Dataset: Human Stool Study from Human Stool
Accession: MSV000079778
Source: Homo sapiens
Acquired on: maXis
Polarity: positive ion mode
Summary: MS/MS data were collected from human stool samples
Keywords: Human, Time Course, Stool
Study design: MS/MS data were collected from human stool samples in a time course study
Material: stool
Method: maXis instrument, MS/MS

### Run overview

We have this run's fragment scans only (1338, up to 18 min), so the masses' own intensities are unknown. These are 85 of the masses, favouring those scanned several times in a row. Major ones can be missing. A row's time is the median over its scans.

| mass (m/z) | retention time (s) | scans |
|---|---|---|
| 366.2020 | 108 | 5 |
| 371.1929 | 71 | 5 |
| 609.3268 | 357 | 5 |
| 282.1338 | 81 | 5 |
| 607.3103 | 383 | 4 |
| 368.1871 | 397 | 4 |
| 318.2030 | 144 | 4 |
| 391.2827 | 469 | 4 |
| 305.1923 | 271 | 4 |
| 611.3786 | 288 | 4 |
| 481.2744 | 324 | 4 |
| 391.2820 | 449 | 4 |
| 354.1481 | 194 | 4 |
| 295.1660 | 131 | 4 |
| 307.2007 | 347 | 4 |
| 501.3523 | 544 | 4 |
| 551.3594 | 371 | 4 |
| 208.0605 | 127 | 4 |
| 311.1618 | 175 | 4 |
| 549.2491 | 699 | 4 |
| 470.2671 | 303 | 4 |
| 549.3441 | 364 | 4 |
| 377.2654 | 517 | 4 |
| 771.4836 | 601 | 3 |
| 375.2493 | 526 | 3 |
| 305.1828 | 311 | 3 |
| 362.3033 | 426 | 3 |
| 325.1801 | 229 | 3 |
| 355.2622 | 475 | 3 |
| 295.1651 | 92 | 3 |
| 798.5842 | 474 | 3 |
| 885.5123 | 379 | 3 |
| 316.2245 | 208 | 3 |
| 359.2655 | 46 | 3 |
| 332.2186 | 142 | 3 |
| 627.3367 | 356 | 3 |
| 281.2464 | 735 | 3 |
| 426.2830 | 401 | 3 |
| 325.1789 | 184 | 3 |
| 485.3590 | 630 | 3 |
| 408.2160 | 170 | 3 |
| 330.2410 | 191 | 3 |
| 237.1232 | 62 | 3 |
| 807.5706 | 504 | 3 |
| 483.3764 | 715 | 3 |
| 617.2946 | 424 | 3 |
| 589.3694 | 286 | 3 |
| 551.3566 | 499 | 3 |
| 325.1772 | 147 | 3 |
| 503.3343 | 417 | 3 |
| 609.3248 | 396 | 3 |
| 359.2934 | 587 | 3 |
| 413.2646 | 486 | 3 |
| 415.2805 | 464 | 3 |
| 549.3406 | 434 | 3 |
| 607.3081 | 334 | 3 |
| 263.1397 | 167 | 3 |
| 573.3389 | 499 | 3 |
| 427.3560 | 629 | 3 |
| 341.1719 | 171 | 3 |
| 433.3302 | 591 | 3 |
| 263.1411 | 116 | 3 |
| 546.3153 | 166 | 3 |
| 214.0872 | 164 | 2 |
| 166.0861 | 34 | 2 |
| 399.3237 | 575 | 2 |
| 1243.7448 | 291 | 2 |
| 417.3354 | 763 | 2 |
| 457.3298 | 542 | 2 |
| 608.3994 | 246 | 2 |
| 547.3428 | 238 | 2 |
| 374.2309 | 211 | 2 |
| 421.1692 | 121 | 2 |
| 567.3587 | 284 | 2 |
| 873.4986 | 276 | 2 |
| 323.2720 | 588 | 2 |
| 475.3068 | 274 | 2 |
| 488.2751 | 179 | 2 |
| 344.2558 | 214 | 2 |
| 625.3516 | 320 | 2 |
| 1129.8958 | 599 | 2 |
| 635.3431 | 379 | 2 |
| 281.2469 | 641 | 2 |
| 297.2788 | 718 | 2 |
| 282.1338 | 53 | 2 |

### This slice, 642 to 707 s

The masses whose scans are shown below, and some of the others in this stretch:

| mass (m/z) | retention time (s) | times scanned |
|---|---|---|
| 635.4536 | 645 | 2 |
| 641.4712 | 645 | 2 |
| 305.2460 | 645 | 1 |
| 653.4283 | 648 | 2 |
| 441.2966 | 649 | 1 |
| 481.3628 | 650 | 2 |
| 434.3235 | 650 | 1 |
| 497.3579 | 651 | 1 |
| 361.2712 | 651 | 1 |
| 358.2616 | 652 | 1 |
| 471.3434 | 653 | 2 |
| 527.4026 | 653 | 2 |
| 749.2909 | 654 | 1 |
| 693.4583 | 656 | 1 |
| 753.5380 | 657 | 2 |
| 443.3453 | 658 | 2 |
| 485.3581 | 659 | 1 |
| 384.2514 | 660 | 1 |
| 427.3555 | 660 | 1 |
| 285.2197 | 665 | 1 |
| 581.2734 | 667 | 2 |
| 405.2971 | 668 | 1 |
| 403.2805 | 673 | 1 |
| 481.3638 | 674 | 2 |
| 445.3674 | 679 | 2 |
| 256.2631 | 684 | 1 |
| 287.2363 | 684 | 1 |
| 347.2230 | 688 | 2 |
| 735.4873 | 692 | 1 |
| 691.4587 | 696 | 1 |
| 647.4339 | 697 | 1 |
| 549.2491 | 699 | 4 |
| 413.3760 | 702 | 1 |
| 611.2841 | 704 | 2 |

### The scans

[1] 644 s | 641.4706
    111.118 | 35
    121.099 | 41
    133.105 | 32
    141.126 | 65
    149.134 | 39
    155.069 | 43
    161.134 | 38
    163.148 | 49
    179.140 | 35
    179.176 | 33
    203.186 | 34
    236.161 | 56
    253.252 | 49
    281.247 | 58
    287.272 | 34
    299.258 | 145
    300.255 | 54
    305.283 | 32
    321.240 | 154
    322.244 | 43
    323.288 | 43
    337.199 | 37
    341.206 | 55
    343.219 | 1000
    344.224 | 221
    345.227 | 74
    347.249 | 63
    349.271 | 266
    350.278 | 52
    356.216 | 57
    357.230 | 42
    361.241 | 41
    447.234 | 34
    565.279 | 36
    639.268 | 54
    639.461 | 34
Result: Ranked ion formulas (unconfirmed): C35H65N2O8+ 0.09. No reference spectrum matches.

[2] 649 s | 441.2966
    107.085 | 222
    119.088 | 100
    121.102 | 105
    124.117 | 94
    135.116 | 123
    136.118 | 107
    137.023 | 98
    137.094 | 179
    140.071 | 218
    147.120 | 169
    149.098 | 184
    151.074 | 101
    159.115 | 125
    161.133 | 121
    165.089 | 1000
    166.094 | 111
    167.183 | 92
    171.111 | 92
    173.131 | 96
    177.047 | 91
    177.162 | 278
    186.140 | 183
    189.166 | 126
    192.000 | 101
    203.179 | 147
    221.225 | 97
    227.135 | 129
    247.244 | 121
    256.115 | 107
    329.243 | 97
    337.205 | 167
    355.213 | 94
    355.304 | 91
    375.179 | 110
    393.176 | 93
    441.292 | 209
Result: Small ions: 173.131 C13H17+, 140.071 C7H10NO2+, 135.116 C10H15+, 107.085 C8H11+. No formula scored well. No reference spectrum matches.

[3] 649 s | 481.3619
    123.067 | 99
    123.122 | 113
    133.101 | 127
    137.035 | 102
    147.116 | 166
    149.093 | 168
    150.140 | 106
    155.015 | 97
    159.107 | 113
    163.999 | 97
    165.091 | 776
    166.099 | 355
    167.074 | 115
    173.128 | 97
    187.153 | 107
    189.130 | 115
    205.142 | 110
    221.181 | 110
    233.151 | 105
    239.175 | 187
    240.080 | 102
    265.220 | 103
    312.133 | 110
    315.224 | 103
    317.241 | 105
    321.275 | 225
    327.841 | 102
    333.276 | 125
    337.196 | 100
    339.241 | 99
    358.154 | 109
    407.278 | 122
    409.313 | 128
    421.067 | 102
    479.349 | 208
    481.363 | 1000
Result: Small ions: 147.116 C11H15+, 133.101 C10H13+. No formula scored well. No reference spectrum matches.

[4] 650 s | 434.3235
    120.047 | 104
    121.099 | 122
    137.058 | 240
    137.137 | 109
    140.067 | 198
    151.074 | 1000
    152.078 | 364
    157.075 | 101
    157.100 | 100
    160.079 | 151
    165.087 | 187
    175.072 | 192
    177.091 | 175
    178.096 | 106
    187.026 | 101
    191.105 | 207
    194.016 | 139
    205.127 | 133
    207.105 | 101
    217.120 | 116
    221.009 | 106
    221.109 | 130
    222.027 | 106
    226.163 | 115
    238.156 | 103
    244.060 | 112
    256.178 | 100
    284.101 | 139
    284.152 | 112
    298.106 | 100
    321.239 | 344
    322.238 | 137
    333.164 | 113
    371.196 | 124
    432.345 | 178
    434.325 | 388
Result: Ion formula probably C26H44NO4+.

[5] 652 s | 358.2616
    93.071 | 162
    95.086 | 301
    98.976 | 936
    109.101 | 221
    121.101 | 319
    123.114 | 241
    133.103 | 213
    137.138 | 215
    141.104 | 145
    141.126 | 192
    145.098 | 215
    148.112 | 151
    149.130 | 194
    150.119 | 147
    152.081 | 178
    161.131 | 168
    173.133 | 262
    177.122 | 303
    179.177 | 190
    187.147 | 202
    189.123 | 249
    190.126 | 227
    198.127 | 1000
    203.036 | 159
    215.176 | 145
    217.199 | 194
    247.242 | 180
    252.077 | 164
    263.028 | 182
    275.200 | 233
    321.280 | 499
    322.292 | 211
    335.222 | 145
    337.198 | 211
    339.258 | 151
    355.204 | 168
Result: Small ions: 148.112 C10H14N+, 121.101 C9H13+, 109.101 C8H13+, 95.086 C7H11+. No formula scored well. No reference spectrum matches.

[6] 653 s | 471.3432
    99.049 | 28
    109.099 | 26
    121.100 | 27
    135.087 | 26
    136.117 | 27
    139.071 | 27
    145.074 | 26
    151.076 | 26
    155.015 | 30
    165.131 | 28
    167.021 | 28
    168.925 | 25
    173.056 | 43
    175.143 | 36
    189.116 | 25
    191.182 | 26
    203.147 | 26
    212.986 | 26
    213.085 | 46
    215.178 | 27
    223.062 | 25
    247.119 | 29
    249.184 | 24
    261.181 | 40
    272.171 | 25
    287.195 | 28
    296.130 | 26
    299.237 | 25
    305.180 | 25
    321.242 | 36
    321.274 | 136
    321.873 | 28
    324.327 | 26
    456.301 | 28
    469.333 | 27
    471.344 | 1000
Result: Ion formula C30H47O4+; adduct and structure open. A better scan would help confirm this.

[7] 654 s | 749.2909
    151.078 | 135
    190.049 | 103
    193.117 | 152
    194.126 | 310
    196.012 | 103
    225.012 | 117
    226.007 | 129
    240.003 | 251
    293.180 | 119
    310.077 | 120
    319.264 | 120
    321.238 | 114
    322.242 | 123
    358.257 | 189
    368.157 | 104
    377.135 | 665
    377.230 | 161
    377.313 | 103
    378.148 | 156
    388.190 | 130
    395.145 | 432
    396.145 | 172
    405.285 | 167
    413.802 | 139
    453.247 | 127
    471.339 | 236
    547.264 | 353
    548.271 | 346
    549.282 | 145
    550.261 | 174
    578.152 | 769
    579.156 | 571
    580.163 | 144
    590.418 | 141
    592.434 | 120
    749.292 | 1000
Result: Ion formula probably C42H46NaO11+.
Peaks: 749.292 = C42H46NaO11+ (precursor); 579.156 = C32H28NaO9+; 319.264 = C21H35O2+; 193.117 = C10H18NaO2+

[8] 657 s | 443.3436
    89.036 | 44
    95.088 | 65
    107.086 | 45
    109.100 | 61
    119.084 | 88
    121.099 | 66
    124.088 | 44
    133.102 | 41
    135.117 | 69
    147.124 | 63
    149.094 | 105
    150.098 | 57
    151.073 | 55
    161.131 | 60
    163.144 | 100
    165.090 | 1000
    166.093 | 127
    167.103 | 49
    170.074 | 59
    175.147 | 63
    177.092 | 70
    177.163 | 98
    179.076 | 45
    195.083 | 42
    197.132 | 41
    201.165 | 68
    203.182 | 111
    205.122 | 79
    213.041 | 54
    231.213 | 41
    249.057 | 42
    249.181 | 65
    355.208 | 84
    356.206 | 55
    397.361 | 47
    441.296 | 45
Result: Small ions: 161.131 C12H17+, 147.124 C5H15N4O+, 135.117 C10H15+, 109.100 C8H13+. No formula scored well. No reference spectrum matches.

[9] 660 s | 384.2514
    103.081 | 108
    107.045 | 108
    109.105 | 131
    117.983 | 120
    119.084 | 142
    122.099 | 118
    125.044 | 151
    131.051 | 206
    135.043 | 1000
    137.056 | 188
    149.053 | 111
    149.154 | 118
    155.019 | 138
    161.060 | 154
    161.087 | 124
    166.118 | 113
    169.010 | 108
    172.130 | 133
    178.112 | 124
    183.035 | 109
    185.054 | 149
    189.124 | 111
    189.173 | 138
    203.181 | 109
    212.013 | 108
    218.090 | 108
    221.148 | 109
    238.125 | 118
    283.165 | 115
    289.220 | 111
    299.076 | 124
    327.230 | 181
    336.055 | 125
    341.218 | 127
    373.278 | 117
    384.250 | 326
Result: Ion formula probably C24H34NO3+. Much of the strong signal is not assigned to this ion.

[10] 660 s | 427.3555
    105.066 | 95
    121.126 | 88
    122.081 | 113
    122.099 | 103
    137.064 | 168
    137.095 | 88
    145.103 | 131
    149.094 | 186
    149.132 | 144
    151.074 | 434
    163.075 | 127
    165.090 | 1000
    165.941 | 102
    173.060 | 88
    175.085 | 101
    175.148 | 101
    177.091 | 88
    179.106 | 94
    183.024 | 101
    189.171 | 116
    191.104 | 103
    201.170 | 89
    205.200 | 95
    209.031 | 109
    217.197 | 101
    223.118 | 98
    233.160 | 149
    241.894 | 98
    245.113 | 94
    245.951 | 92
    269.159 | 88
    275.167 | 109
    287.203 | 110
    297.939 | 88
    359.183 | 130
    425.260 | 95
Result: Ion formula probably C29H47O2+.
Peaks: 191.104 = C12H15O2+; 179.106 = C11H15O2+; 177.091 = C11H13O2+; 175.148 = C13H19+; 173.060 = C11H9O2+; 165.090 = C10H13O2+; 163.075 = C10H11O2+; 151.074 = C9H11O2+; 149.132 = C11H17+; 149.094 = C10H13O+; 137.095 = C9H13O+

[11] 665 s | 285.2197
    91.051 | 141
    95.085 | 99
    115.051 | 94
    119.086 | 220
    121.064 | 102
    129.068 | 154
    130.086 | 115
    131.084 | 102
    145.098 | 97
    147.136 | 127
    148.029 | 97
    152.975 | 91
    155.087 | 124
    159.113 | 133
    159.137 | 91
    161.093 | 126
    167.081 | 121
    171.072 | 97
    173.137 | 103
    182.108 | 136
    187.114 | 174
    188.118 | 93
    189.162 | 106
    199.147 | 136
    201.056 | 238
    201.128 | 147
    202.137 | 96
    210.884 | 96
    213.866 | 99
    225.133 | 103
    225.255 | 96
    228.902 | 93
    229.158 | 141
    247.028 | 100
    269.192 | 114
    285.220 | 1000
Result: Ion formula probably C20H29O+.

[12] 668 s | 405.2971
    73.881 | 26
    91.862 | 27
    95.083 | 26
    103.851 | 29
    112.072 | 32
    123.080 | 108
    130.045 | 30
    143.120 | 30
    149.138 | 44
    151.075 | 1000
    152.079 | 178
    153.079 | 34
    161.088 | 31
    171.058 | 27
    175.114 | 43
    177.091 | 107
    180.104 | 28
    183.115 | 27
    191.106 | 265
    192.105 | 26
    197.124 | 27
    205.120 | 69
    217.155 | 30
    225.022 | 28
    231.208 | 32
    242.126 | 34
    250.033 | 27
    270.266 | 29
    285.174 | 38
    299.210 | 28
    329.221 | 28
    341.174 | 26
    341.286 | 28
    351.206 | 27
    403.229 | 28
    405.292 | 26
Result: Ion formula probably C25H41O4+. This ion alone may not settle the call.
Peaks: 205.120 = C13H17O2+; 191.106 = C12H15O2+; 177.091 = C11H13O2+; 151.075 = C9H11O2+; 123.080 = C8H11O+

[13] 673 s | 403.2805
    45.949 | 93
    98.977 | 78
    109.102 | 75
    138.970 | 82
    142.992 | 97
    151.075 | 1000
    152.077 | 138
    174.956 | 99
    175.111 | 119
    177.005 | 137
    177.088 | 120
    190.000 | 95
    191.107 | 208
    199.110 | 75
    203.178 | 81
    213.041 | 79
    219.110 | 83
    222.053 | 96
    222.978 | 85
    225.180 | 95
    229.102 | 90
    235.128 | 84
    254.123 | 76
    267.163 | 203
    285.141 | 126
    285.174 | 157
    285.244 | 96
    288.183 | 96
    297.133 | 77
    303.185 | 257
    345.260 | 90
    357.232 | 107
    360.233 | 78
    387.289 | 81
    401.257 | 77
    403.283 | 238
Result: Ion formula probably C25H39O4+. A better scan would help confirm this.
Peaks: 403.283 = C25H39O4+ (precursor); 203.178 = C15H23+; 199.110 = C14H15O+; 191.107 = C12H15O2+; 175.111 = C12H15O+; 151.075 = C9H11O2+; 109.102 = C8H13+

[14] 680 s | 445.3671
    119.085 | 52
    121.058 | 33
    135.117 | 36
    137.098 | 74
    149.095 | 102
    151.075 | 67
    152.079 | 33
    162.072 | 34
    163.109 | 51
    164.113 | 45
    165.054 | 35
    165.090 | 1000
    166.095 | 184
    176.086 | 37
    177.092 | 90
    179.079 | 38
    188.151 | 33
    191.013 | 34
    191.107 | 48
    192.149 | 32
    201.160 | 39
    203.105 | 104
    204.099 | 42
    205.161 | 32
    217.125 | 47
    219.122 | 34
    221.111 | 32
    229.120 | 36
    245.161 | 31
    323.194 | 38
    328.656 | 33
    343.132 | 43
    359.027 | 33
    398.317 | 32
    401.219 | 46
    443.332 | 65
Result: Ion C29H49O3+, likely [M+H]+ of C29H48O3; structure open.
Peaks: 203.105 = C13H15O2+; 191.107 = C12H15O2+; 165.090 = C10H13O2+; 151.075 = C9H11O2+; 149.095 = C10H13O+; 119.085 = C9H11+

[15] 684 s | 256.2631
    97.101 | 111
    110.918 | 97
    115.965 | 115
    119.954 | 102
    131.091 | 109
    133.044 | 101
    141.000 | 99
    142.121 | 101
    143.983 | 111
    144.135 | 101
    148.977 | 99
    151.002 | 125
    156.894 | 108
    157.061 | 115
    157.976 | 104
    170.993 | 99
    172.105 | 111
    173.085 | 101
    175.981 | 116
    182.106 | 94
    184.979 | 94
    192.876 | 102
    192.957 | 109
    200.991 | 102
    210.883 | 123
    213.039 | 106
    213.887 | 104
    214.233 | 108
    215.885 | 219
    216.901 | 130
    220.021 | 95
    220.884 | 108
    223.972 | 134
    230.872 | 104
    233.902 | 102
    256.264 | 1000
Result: Ion formula probably C16H34NO+. This spectrum alone may not be enough to confirm it. Much of the strong signal is not assigned to this ion.

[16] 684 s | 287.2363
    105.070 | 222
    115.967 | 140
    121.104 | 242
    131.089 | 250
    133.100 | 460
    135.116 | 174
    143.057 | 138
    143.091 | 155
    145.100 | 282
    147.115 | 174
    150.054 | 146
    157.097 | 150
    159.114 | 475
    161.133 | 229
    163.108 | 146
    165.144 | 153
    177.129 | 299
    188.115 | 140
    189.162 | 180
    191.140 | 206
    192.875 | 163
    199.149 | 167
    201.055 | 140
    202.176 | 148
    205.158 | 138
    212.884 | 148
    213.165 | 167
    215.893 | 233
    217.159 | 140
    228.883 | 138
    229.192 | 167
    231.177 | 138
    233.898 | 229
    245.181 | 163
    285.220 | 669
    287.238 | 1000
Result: Ion formula C20H31O+; adduct and structure open.

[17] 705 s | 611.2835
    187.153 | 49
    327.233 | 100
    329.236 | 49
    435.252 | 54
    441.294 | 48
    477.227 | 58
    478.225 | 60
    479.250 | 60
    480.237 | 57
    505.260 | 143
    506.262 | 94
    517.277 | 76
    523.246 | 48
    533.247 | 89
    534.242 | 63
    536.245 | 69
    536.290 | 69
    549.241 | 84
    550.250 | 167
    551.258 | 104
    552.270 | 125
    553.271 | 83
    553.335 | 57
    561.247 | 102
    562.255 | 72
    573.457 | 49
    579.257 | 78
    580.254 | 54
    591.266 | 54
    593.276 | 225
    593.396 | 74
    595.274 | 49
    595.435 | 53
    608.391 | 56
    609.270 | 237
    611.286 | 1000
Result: Ion C35H39N4O6+, likely [M+H]+ of C35H38N4O6; structure open. A better scan would help confirm this.
Structure candidates for C35H38N4O6 [M+H]+, most likely first: CCc1c2[nH]c(c1C)C=C1NC(=C3c4[nH]c(c(C)c4C(=O)C3C(=O)OC)C=c3[nH]c(c(C=O)c3CC)=C2)C(CCC(=O)O)C1C (0.07); C=Cc1c2[nH]c(c1C)C=C1NC(=C3c4[nH]c(c(C)c4C(=O)C3C(=O)OC)C=c3[nH]c(c(C)c3CC)=C2)C(CC(O)C(=O)O)C1C (0.05); C=Cc1c2[nH]c(c1C)C=C1C(C)C(CCC(=O)O)C(=C3c4[nH]c(c(C)c4C(=O)C3C(=O)OC)C=c3[nH]c(c(C)c3CC)=C2)[NH+]1[O-] (0.04); not listed (0.84)
Peaks: 611.286 = C35H39N4O6+ (precursor); 593.276 = C35H37N4O5+; 579.257 = C34H35N4O5+; 561.247 = C34H33N4O4+; 553.271 = C34H37N2O5+; 551.258 = C33H35N4O4+; 536.290 = C34H38N3O3+; 505.260 = C32H33N4O2+; 479.250 = C28H35N2O5+; 478.225 = C34H28N3+; 435.252 = C29H31N4+; 187.153 = C8H19N4O+

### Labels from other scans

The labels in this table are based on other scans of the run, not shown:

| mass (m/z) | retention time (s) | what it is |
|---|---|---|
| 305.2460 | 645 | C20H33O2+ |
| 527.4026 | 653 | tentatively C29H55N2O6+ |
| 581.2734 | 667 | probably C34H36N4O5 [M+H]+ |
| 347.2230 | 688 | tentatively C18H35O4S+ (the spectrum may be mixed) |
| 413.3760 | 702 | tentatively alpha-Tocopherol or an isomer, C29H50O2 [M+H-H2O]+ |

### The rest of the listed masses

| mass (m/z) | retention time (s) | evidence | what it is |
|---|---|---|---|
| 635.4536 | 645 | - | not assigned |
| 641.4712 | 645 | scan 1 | not assigned |
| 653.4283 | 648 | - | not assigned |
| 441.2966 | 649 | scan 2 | not assigned |
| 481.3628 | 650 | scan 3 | not assigned |
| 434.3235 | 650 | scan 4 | tentatively C26H44NO4+ |
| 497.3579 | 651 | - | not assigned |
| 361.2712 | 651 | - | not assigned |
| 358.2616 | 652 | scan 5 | not assigned |
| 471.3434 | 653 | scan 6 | probably C30H47O4+ |
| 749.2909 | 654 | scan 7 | tentatively C42H46NaO11+ |
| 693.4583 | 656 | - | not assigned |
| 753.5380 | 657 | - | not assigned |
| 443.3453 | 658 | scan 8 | not assigned |
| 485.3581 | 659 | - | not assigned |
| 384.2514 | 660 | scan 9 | tentatively C24H34NO3+ (the spectrum may be mixed) |
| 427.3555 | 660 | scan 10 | tentatively C29H47O2+ |
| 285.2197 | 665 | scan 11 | tentatively C20H29O+ |
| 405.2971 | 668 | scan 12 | tentatively C25H41O4+ |
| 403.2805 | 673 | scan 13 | tentatively C25H39O4+ |
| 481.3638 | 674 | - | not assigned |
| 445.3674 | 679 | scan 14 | probably C29H48O3 [M+H]+ |
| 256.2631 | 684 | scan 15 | tentatively C16H34NO+ (the spectrum may be mixed) |
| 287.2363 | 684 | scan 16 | probably C20H31O+ |
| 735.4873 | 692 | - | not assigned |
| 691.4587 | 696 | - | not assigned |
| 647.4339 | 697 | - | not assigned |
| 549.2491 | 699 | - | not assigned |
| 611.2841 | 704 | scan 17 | probably C35H38N4O6 [M+H]+ |